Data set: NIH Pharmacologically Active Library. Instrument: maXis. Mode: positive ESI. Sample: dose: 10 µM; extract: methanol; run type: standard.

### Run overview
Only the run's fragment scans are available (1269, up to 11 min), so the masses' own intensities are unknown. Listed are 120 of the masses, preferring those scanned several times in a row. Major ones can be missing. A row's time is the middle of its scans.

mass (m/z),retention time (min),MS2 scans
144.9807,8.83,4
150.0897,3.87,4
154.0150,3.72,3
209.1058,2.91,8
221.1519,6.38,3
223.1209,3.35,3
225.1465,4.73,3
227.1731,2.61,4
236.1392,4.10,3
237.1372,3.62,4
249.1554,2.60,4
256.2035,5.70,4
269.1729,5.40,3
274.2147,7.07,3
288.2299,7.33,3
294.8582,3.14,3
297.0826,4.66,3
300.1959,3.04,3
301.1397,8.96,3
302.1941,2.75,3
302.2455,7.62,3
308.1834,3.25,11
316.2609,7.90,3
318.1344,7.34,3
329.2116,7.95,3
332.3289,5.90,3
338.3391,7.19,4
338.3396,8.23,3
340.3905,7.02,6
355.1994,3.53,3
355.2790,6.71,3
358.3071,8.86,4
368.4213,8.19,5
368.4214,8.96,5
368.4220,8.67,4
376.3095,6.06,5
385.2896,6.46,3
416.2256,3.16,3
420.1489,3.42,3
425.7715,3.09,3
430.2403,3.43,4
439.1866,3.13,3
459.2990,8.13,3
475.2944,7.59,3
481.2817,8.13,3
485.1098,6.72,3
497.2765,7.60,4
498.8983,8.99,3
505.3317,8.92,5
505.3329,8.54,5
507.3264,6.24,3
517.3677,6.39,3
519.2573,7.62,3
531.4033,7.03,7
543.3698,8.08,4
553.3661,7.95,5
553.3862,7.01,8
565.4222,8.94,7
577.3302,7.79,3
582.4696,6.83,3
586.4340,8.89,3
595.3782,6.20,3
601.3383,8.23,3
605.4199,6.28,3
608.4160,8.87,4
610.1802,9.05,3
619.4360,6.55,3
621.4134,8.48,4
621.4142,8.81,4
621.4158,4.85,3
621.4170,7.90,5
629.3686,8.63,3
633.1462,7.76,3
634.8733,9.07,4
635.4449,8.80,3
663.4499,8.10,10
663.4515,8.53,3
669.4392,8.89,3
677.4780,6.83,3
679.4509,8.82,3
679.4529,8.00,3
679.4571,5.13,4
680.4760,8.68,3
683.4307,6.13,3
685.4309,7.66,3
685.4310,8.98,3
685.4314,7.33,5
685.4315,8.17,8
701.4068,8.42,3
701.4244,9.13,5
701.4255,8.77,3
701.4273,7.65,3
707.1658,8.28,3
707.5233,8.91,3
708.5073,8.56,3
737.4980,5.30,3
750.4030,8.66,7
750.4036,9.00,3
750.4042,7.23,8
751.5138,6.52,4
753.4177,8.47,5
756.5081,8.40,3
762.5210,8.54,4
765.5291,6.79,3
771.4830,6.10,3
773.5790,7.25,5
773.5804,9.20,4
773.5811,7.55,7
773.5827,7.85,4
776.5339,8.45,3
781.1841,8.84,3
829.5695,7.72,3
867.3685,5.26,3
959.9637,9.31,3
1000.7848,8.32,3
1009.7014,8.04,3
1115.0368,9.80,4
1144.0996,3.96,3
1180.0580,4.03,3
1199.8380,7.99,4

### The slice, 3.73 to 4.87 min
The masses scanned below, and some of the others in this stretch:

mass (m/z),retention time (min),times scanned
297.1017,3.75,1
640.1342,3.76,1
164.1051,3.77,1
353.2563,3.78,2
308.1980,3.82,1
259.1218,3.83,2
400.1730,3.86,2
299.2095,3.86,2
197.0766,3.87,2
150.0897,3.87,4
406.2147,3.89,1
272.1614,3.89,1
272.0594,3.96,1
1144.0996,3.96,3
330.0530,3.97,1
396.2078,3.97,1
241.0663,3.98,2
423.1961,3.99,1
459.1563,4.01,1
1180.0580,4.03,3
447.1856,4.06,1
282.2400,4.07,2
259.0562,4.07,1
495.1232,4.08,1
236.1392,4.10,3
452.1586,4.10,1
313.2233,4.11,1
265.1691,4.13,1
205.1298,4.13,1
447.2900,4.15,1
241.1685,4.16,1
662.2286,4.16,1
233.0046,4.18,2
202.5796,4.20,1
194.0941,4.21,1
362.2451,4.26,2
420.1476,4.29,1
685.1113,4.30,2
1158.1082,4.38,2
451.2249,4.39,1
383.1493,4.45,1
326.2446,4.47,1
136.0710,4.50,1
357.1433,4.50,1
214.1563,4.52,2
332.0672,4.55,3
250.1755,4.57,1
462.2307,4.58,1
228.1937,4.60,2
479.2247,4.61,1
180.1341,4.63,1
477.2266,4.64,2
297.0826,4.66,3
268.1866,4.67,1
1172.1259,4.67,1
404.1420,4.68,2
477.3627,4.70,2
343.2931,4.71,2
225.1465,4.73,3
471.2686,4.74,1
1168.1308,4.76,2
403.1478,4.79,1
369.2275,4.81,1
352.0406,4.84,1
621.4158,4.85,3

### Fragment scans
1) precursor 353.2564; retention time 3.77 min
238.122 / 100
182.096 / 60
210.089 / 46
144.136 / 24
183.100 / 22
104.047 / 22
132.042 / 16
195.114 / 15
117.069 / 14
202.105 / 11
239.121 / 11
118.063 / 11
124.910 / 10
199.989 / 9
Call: The ion is C23H33N2O+.
Assigned peaks: 238.122 C16H16NO+; 210.089 C14H12NO+; 195.114 C15H15+; 182.096 C13H12N+; 144.136 C8H18NO+; 132.042 C8H6NO+; 118.063 C8H8N+; 117.069 C9H9+; 104.047 C7H6N+

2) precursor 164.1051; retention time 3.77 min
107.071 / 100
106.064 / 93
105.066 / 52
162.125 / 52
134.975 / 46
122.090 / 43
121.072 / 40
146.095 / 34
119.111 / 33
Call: Tentatively N-(2,4-Dimethylphenyl)acetamide, CC(=O)Nc1ccc(C)cc1C (C10H13NO, [M+H]+). Some main peaks are unassigned, so the spectrum may be mixed.

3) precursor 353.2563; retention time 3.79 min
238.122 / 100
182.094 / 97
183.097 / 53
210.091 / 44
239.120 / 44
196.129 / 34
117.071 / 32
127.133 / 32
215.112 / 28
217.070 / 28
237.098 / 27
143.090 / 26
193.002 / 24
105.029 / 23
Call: Ion formula probably C23H33N2O+. Some main peaks are unassigned, so the spectrum may be mixed.

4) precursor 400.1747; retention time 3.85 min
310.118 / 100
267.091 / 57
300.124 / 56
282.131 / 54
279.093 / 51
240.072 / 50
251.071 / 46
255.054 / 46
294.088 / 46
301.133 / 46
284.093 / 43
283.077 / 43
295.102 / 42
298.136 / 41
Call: Ion formula probably C22H26NO6+.
Chance of each structure for C22H25NO6 [M+H]+: gamma-Lumicolchicine, COC1=CC2C3=C(C(NC(C)=O)CCc4cc(OC)c(OC)c(OC)c43)C2C1=O (0.24); Colchicine, COc1cc2c(c(OC)c1OC)-c1ccc(OC)c(=O)cc1C(NC(C)=O)CC2 (0.10); COc1cc2c(c(OC)c1OC)-c1ccc(=O)c(OC)cc1C(NC(C)=O)CC2 (0.04); N-Formyldemecolcine, COc1cc2c(c(OC)c1OC)-c1ccc(OC)c(=O)cc1C(N(C)C=O)CC2 (0.03); none of these (0.59)
Assigned peaks: 300.124 C17H18NO4+; 284.093 C16H14NO4+; 283.077 C20H11O2+; 282.131 C14H20NO5+; 251.071 C16H11O3+

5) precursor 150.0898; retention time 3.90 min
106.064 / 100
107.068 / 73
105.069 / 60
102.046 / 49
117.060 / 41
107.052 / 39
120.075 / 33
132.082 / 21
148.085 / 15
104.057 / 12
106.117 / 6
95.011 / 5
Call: Ion C9H12NO+, likely [M+H]+ of C9H11NO; structure open.
Chance of each structure for C9H11NO [M+H]+: N-(2,4-Dimethylphenyl)formamide, Cc1ccc(NC=O)c(C)c1 (0.38); none of these (0.62)
Assigned peaks: 132.082 C9H10N+; 106.064 C7H8N+; 105.069 C8H9+

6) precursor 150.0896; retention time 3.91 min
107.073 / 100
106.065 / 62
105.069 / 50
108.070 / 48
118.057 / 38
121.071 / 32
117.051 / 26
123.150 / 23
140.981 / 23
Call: [M+H]+ of C9H11NO, probably N-(2,4-Dimethylphenyl)formamide, Cc1ccc(NC=O)c(C)c1.
Assigned peaks: 106.065 C7H8N+; 105.069 C8H9+

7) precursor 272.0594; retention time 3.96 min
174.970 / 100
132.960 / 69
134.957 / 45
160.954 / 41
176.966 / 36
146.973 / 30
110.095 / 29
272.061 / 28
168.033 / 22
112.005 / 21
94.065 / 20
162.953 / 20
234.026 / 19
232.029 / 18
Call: Tentatively Clorgiline, C#CCN(C)CCCOc1ccc(Cl)cc1Cl (C13H15Cl2NO, [M+H]+).
Chance of each structure for C13H15Cl2NO [M+H]+: Clorgiline, C#CCN(C)CCCOc1ccc(Cl)cc1Cl (0.61); none of these (0.39)
Assigned peaks: 272.061 C13H16Cl2NO+ (precursor); 232.029 C10H12Cl2NO+; 174.970 C7H5Cl2O+; 168.033 C6H12Cl2N+; 160.954 C6H3Cl2O+; 132.960 C5H3Cl2+; 110.095 C7H12N+; 94.065 C6H8N+

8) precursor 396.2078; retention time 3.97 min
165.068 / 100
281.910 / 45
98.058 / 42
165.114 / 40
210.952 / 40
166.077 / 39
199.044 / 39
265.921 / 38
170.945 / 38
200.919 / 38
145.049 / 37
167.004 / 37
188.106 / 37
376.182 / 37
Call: Tentatively Spiperone, O=C(CCCN1CCC2(CC1)C(=O)NCN2c1ccccc1)c1ccc(F)cc1 (C23H26FN3O2, [M+H]+). Likely class: Organooxygen compounds.
Chance of each structure for C23H26FN3O2 [M+H]+: Spiperone, O=C(CCCN1CCC2(CC1)C(=O)NCN2c1ccccc1)c1ccc(F)cc1 (0.61); none of these (0.39)
Assigned peaks: 166.077 C8H9FN3+; 165.068 C13H9+; 98.058 C5H8NO+

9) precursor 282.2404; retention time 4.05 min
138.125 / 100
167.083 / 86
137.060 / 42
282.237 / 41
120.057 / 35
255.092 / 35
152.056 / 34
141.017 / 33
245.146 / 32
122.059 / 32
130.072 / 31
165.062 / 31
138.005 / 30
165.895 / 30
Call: Ion formula probably C17H32NO2+. A better scan would help confirm this. Some main peaks are unassigned, so the spectrum may be mixed.

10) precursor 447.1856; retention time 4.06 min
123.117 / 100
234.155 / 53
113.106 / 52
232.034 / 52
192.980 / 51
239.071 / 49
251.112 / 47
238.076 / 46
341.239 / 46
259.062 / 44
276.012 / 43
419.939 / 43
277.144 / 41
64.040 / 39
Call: [M+H]+ of C22H30N4O2S2; probably Thioproperazine, CN1CCN(CCCN2c3ccccc3Sc3ccc(S(=O)(=O)N(C)C)cc32)CC1 or a near isomer. A better scan would help confirm this.
Chance of each structure for C22H30N4O2S2 [M+H]+: Thioproperazine, CN1CCN(CCCN2c3ccccc3Sc3ccc(S(=O)(=O)N(C)C)cc32)CC1 (0.44); CN1CCN(CCCN2c3ccccc3Sc3cc(S(=O)(=O)N(C)C)ccc32)CC1 (0.04); none of these (0.52)
Assigned peaks: 276.012 C13H10NO2S2+; 123.117 C9H15+; 113.106 C6H13N2+; 64.040 CH6NO2+

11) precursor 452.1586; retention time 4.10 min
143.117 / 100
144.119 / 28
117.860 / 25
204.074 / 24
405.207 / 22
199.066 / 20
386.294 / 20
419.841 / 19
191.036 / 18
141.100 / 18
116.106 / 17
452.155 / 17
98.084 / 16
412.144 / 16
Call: [M+H]+ of C22H24F3N3O2S, probably O=C(CCN1CCN(CCO)CC1)N1c2ccccc2Sc2ccc(C(F)(F)F)cc21. Likely class: Benzothiazines.
Chance of each structure for C22H24F3N3O2S [M+H]+: O=C(CCN1CCN(CCO)CC1)N1c2ccccc2Sc2ccc(C(F)(F)F)cc21 (0.83); none of these (0.17)
Assigned peaks: 452.155 C22H25F3N3O2S+ (precursor); 143.117 C7H15N2O+ (piece *CN1CCN(CCO)CC1); 116.106 C6H14NO+

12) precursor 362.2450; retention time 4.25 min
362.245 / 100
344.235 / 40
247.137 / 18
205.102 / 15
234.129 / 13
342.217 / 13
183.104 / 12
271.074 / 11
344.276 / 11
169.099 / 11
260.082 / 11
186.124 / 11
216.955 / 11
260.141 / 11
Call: Ion formula probably C25H32NO+. A better scan would help confirm this.

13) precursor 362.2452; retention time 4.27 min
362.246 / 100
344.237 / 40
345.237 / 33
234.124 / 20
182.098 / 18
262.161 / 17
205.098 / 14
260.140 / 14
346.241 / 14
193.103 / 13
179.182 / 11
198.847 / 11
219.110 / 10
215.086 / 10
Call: Tentatively Butaclamol, CC(C)(C)C1(O)CCN2CC3c4ccccc4CCc4cccc(c43)C2C1 (C25H31NO, [M+H]+).

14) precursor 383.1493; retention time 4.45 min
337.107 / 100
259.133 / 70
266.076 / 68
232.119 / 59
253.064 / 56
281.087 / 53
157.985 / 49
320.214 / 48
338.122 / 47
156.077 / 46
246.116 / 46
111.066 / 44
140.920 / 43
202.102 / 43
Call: Ion formula probably C22H24ClN2O2+. Some main peaks are unassigned, so the spectrum may be mixed.

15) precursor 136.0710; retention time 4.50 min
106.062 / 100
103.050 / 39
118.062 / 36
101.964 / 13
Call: Ion formula probably C3H10N3O3+.
Assigned peaks: 118.062 C3H8N3O2+

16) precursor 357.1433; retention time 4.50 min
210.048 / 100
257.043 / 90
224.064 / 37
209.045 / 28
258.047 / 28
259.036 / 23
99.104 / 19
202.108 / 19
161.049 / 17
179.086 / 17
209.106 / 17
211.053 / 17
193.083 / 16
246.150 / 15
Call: Tentatively Methiothepin, CSc1ccc2c(c1)C(N1CCN(C)CC1)Cc1ccccc1S2 (C20H24N2S2, [M+H]+).
Chance of each structure for C20H24N2S2 [M+H]+: Methiothepin, CSc1ccc2c(c1)C(N1CCN(C)CC1)Cc1ccccc1S2 (0.61); CSc1ccc2c(c1)Sc1ccccc1CC2N1CCN(C)CC1 (0.05); CSc1cccc2c1Sc1ccccc1CC2N1CCN(C)CC1 (0.04); none of these (0.30)
Assigned peaks: 259.036 C13H11N2S2+; 257.043 C15H13S2+; 209.106 C14H13N2+; 209.045 C11H13S2+; 193.083 C7H17N2S2+; 179.086 C14H11+

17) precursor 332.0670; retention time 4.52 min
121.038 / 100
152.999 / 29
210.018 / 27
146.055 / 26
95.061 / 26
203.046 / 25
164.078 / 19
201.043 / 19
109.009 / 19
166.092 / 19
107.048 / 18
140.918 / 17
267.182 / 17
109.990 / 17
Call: Tentatively Piroxicam, CN1C(C(=O)Nc2ccccn2)=C(O)c2ccccc2S1(=O)=O (C15H13N3O4S, [M+H]+). Likely class: Benzothiazines.
Chance of each structure for C15H13N3O4S [M+H]+: Piroxicam, CN1C(C(=O)Nc2ccccn2)=C(O)c2ccccc2S1(=O)=O (0.88); none of these (0.12)
Assigned peaks: 146.055 C4H8N3O3+; 121.038 C6H5N2O+; 109.990 CH4NO3S+; 109.009 C6H5S+; 107.048 C7H7O+; 95.061 C5H7N2+

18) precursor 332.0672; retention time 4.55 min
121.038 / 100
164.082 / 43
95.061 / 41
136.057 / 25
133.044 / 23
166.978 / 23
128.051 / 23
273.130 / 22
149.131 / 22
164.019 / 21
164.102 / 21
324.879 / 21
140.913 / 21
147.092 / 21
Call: Tentatively Piroxicam, CN1C(C(=O)Nc2ccccn2)=C(O)c2ccccc2S1(=O)=O (C15H13N3O4S, [M+H]+).
Chance of each structure for C15H13N3O4S [M+H]+: Piroxicam, CN1C(C(=O)Nc2ccccn2)=C(O)c2ccccc2S1(=O)=O (0.65); CN1C(=C(O)Nc2ccccn2)C(=O)c2ccccc2S1(=O)=O (0.10); none of these (0.25)
Assigned peaks: 164.082 C8H10N3O+; 147.092 C9H11N2+; 128.051 C9H6N+; 121.038 C6H5N2O+; 95.061 C5H7N2+

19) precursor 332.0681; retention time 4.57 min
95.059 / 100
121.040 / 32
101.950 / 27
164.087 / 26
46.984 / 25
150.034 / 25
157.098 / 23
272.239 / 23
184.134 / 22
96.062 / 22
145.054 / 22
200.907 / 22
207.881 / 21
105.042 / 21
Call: [M+H]+ of C15H13N3O4S: Piroxicam, CN1C(C(=O)Nc2ccccn2)=C(O)c2ccccc2S1(=O)=O, or an isomer much like it.

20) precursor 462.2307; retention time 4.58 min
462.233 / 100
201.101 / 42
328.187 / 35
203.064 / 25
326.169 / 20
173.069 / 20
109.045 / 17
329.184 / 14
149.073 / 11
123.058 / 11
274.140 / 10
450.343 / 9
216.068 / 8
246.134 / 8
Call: [M+H]+ of C28H29F2N3O, probably pimozide, O=c1[nH]c2ccccc2n1C1CCN(CCCC(c2ccc(F)cc2)c2ccc(F)cc2)CC1.
Chance of each structure for C28H29F2N3O [M+H]+: pimozide, O=c1[nH]c2ccccc2n1C1CCN(CCCC(c2ccc(F)cc2)c2ccc(F)cc2)CC1 (0.87); O=c1[nH]c2ccccc2n1C1CCN(CCCC(c2ccc(F)cc2)c2ccccc2F)CC1 (0.04); O=c1[nH]c2ccccc2n1C1CCN(CCCC(c2cccc(F)c2)c2cccc(F)c2)CC1 (0.04); none of these (0.05)
Assigned peaks: 462.233 C28H30F2N3O+ (precursor); 329.184 C20H23F2N2+; 328.187 C21H24F2N+ (piece *C1CCN(CCCC(c2ccc(F)cc2)c2ccc(F)cc2)CC1); 274.140 C17H18F2N+; 203.064 C13H9F2+ (piece *C(c1ccc(F)cc1)c1ccc(F)cc1); 201.101 C12H13N2O+; 173.069 C10H9N2O+

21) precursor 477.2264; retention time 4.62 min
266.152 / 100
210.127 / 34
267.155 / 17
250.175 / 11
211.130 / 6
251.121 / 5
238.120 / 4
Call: Best structure, with high confidence: Loperamide, CN(C)C(=O)C(CCN1CCC(O)(c2ccc(Cl)cc2)CC1)(c1ccccc1)c1ccccc1 (C29H33ClN2O2, [M+H]+).
Chance of each structure for C29H33ClN2O2 [M+H]+: Loperamide, CN(C)C(=O)C(CCN1CCC(O)(c2ccc(Cl)cc2)CC1)(c1ccccc1)c1ccccc1 (0.96); none of these (0.04)
Assigned peaks: 266.152 C18H20NO+ (piece *CCC(C(=O)N(C)C)(c1ccccc1)c1ccccc1); 251.121 C15H20ClO+; 238.120 C16H16NO+ (piece *C(C(=O)N(C)C)(c1ccccc1)c1ccccc1)

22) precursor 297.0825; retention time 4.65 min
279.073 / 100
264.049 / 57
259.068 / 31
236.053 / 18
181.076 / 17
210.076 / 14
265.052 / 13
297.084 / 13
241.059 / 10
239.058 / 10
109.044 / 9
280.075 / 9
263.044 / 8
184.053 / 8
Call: Best structure, with high confidence: Flunixin, Cc1c(Nc2ncccc2C(=O)O)cccc1C(F)(F)F (C14H11F3N2O2, [M+H]+).
Chance of each structure for C14H11F3N2O2 [M+H]+: Flunixin, Cc1c(Nc2ncccc2C(=O)O)cccc1C(F)(F)F (0.91); none of these (0.09)
Assigned peaks: 297.084 C14H12F3N2O2+ (precursor); 279.073 C14H10F3N2O+; 263.044 C13H6F3N2O+; 236.053 C12H8F2NO2+

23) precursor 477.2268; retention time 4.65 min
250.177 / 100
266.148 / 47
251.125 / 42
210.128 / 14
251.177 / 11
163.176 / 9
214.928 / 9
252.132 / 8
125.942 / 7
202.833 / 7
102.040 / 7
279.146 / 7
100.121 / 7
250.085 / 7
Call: Tentatively Loperamide, CN(C)C(=O)C(CCN1CCC(O)(c2ccc(Cl)cc2)CC1)(c1ccccc1)c1ccccc1 (C29H33ClN2O2, [M+H]+).
Chance of each structure for C29H33ClN2O2 [M+H]+: Loperamide, CN(C)C(=O)C(CCN1CCC(O)(c2ccc(Cl)cc2)CC1)(c1ccccc1)c1ccccc1 (0.61); none of these (0.39)
Assigned peaks: 279.146 C18H19N2O+; 250.177 C15H24NO2+; 250.085 C16H12NO2+; 210.128 C15H16N+

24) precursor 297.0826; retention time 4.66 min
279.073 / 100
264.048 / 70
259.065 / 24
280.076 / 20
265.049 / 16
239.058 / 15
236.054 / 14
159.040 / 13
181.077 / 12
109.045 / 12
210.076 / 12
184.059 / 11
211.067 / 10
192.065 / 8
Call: Best structure, with high confidence: Flunixin, Cc1c(Nc2ncccc2C(=O)O)cccc1C(F)(F)F (C14H11F3N2O2, [M+H]+).
Chance of each structure for C14H11F3N2O2 [M+H]+: Flunixin, Cc1c(Nc2ncccc2C(=O)O)cccc1C(F)(F)F (1.00); none of these (0.00)
Assigned peaks: 279.073 C14H10F3N2O+; 259.065 C14H9F2N2O+; 159.040 C8H6F3+ (piece *c1cccc(C(F)(F)F)c1C)

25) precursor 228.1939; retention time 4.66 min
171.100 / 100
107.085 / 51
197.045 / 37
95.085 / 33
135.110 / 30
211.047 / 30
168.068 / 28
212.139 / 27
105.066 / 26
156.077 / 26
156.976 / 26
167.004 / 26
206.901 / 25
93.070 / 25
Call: Ion formula probably C13H26NO2+. A better scan would help confirm this. Some main peaks are unassigned, so the spectrum may be mixed.

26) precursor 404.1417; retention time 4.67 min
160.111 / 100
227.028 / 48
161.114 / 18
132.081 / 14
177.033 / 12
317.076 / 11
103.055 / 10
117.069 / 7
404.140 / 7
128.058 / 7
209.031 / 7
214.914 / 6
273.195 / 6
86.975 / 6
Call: [M+H]+ of C20H19F6NO, probably FC(F)(F)c1cc(COC2CCCNC2c2ccccc2)cc(C(F)(F)F)c1.
Chance of each structure for C20H19F6NO [M+H]+: FC(F)(F)c1cc(COC2CCCNC2c2ccccc2)cc(C(F)(F)F)c1 (0.83); none of these (0.17)
Assigned peaks: 404.140 C20H20F6NO+ (precursor); 317.076 C16H11F6+; 227.028 C9H5F6+ (piece *Cc1cc(C(F)(F)F)cc(C(F)(F)F)c1)

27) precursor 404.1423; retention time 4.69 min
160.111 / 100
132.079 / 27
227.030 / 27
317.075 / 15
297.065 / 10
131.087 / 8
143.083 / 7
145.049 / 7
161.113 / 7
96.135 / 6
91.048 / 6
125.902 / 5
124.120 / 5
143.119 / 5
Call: [M+H]+ of C20H19F6NO, probably FC(F)(F)c1cc(COC2CCCNC2c2ccccc2)cc(C(F)(F)F)c1.
Chance of each structure for C20H19F6NO [M+H]+: FC(F)(F)c1cc(COC2CCCNC2c2ccccc2)cc(C(F)(F)F)c1 (0.83); NC1CCC(OCc2cc(C(F)(F)F)cc(C(F)(F)F)c2)C1c1ccccc1 (0.04); FC(F)(F)c1ccc(COC2CCCNC2c2ccccc2)c(C(F)(F)F)c1 (0.03); none of these (0.10)
Assigned peaks: 317.075 C16H11F6+; 227.030 C9H5F6+ (piece *Cc1cc(C(F)(F)F)cc(C(F)(F)F)c1); 132.079 C9H10N+

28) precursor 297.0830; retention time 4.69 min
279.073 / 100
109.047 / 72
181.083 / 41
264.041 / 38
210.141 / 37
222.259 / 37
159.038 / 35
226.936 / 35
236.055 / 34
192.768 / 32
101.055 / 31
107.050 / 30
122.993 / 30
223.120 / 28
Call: Tentatively Flunixin, Cc1c(Nc2ncccc2C(=O)O)cccc1C(F)(F)F (C14H11F3N2O2, [M+H]+).

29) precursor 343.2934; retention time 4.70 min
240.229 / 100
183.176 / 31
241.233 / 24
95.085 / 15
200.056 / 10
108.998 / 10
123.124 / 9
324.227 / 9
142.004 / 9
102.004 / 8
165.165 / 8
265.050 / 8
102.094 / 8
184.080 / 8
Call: Ion formula probably C19H39N2O3+. Likely class: Carboxylic acids and derivatives.
Assigned peaks: 240.229 C15H30NO+; 183.176 C12H23O+; 165.165 C12H21+; 95.085 C7H11+

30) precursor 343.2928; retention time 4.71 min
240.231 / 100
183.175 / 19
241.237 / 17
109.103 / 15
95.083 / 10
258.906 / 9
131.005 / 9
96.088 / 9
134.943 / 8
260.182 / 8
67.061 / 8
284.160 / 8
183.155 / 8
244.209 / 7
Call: Ion formula probably C19H39N2O3+. Likely class: Carboxylic acids and derivatives.
Assigned peaks: 240.231 C15H30NO+; 183.175 C12H23O+

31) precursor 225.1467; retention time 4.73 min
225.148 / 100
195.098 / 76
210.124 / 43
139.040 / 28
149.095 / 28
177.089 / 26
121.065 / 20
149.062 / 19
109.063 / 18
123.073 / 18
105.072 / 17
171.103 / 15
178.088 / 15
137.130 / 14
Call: Ion formula probably C13H21O3+. A better scan would help confirm this.

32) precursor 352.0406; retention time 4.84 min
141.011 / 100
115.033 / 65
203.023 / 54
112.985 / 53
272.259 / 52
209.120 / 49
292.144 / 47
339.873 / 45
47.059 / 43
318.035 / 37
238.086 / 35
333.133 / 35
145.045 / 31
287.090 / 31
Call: [M+H]+ of C14H13N3O4S2: Meloxicam, Cc1cnc(NC(=O)C2=C(O)c3ccccc3S(=O)(=O)N2C)s1, or an isomer much like it. Likely class: Benzothiazines.
Chance of each structure for C14H13N3O4S2 [M+H]+: Meloxicam, Cc1cnc(NC(=O)C2=C(O)c3ccccc3S(=O)(=O)N2C)s1 (0.56); COC1=C(C(=O)Nc2ncc(C)s2)NS(=O)(=O)c2ccccc21 (in silico) (0.05); none of these (0.39)
Assigned peaks: 141.011 C5H5N2OS+; 115.033 C4H7N2S+

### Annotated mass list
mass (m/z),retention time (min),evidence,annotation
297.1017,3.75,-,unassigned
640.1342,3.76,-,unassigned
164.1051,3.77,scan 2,"tentatively N-(2,4-Dimethylphenyl)acetamide, C10H13NO [M+H]+ (the spectrum may be mixed)"
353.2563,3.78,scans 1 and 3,C23H33N2O+
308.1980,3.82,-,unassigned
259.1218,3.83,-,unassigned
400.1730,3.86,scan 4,tentatively C22H26NO6+
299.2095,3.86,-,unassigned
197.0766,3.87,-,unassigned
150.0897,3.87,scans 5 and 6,"likely N-(2,4-Dimethylphenyl)formamide, C9H11NO [M+H]+"
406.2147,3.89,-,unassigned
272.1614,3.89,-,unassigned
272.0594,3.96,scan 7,"tentatively Clorgiline, C13H15Cl2NO [M+H]+"
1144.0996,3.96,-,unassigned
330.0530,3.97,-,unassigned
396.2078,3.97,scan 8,"tentatively Spiperone, C23H26FN3O2 [M+H]+"
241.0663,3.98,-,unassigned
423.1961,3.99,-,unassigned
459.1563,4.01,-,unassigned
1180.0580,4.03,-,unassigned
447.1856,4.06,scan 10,"likely Thioproperazine or an isomer, C22H30N4O2S2 [M+H]+"
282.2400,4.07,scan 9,tentatively C17H32NO2+ (the spectrum may be mixed)
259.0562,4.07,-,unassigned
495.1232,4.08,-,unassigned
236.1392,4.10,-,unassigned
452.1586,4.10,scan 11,"likely O=C(CCN1CCN(CCO)CC1)N1c2ccccc2Sc2ccc(C(F)(F)F)cc21, C22H24F3N3O2S [M+H]+"
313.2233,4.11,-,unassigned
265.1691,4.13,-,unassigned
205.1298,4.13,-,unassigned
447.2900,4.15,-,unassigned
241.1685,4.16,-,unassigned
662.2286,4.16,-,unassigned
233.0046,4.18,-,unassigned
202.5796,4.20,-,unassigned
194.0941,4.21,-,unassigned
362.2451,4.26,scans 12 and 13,"tentatively Butaclamol, C25H31NO [M+H]+"
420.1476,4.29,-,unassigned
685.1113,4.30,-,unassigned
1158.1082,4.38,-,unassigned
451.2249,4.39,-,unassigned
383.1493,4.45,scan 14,tentatively C22H24ClN2O2+ (the spectrum may be mixed)
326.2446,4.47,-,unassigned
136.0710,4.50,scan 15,tentatively C3H10N3O3+
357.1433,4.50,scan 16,"tentatively Methiothepin, C20H24N2S2 [M+H]+"
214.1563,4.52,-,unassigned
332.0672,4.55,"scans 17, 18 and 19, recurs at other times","likely Piroxicam or an isomer, C15H13N3O4S [M+H]+ (perhaps background, or a peak's tail)"
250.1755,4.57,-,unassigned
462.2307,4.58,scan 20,"likely pimozide, C28H29F2N3O [M+H]+"
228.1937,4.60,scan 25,tentatively C13H26NO2+ (the spectrum may be mixed)
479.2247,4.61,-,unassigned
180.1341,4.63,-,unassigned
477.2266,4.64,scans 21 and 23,"Loperamide, C29H33ClN2O2 [M+H]+"
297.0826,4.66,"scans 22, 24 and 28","Flunixin, C14H11F3N2O2 [M+H]+"
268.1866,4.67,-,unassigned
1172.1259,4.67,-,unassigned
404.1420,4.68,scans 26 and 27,"likely FC(F)(F)c1cc(COC2CCCNC2c2ccccc2)cc(C(F)(F)F)c1, C20H19F6NO [M+H]+"
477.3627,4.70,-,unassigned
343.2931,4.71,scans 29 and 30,tentatively C19H39N2O3+
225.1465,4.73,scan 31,tentatively C13H21O3+
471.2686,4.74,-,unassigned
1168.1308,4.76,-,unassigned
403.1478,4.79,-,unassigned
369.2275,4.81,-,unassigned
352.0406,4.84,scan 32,"Meloxicam or an isomer, C14H13N3O4S2 [M+H]+"
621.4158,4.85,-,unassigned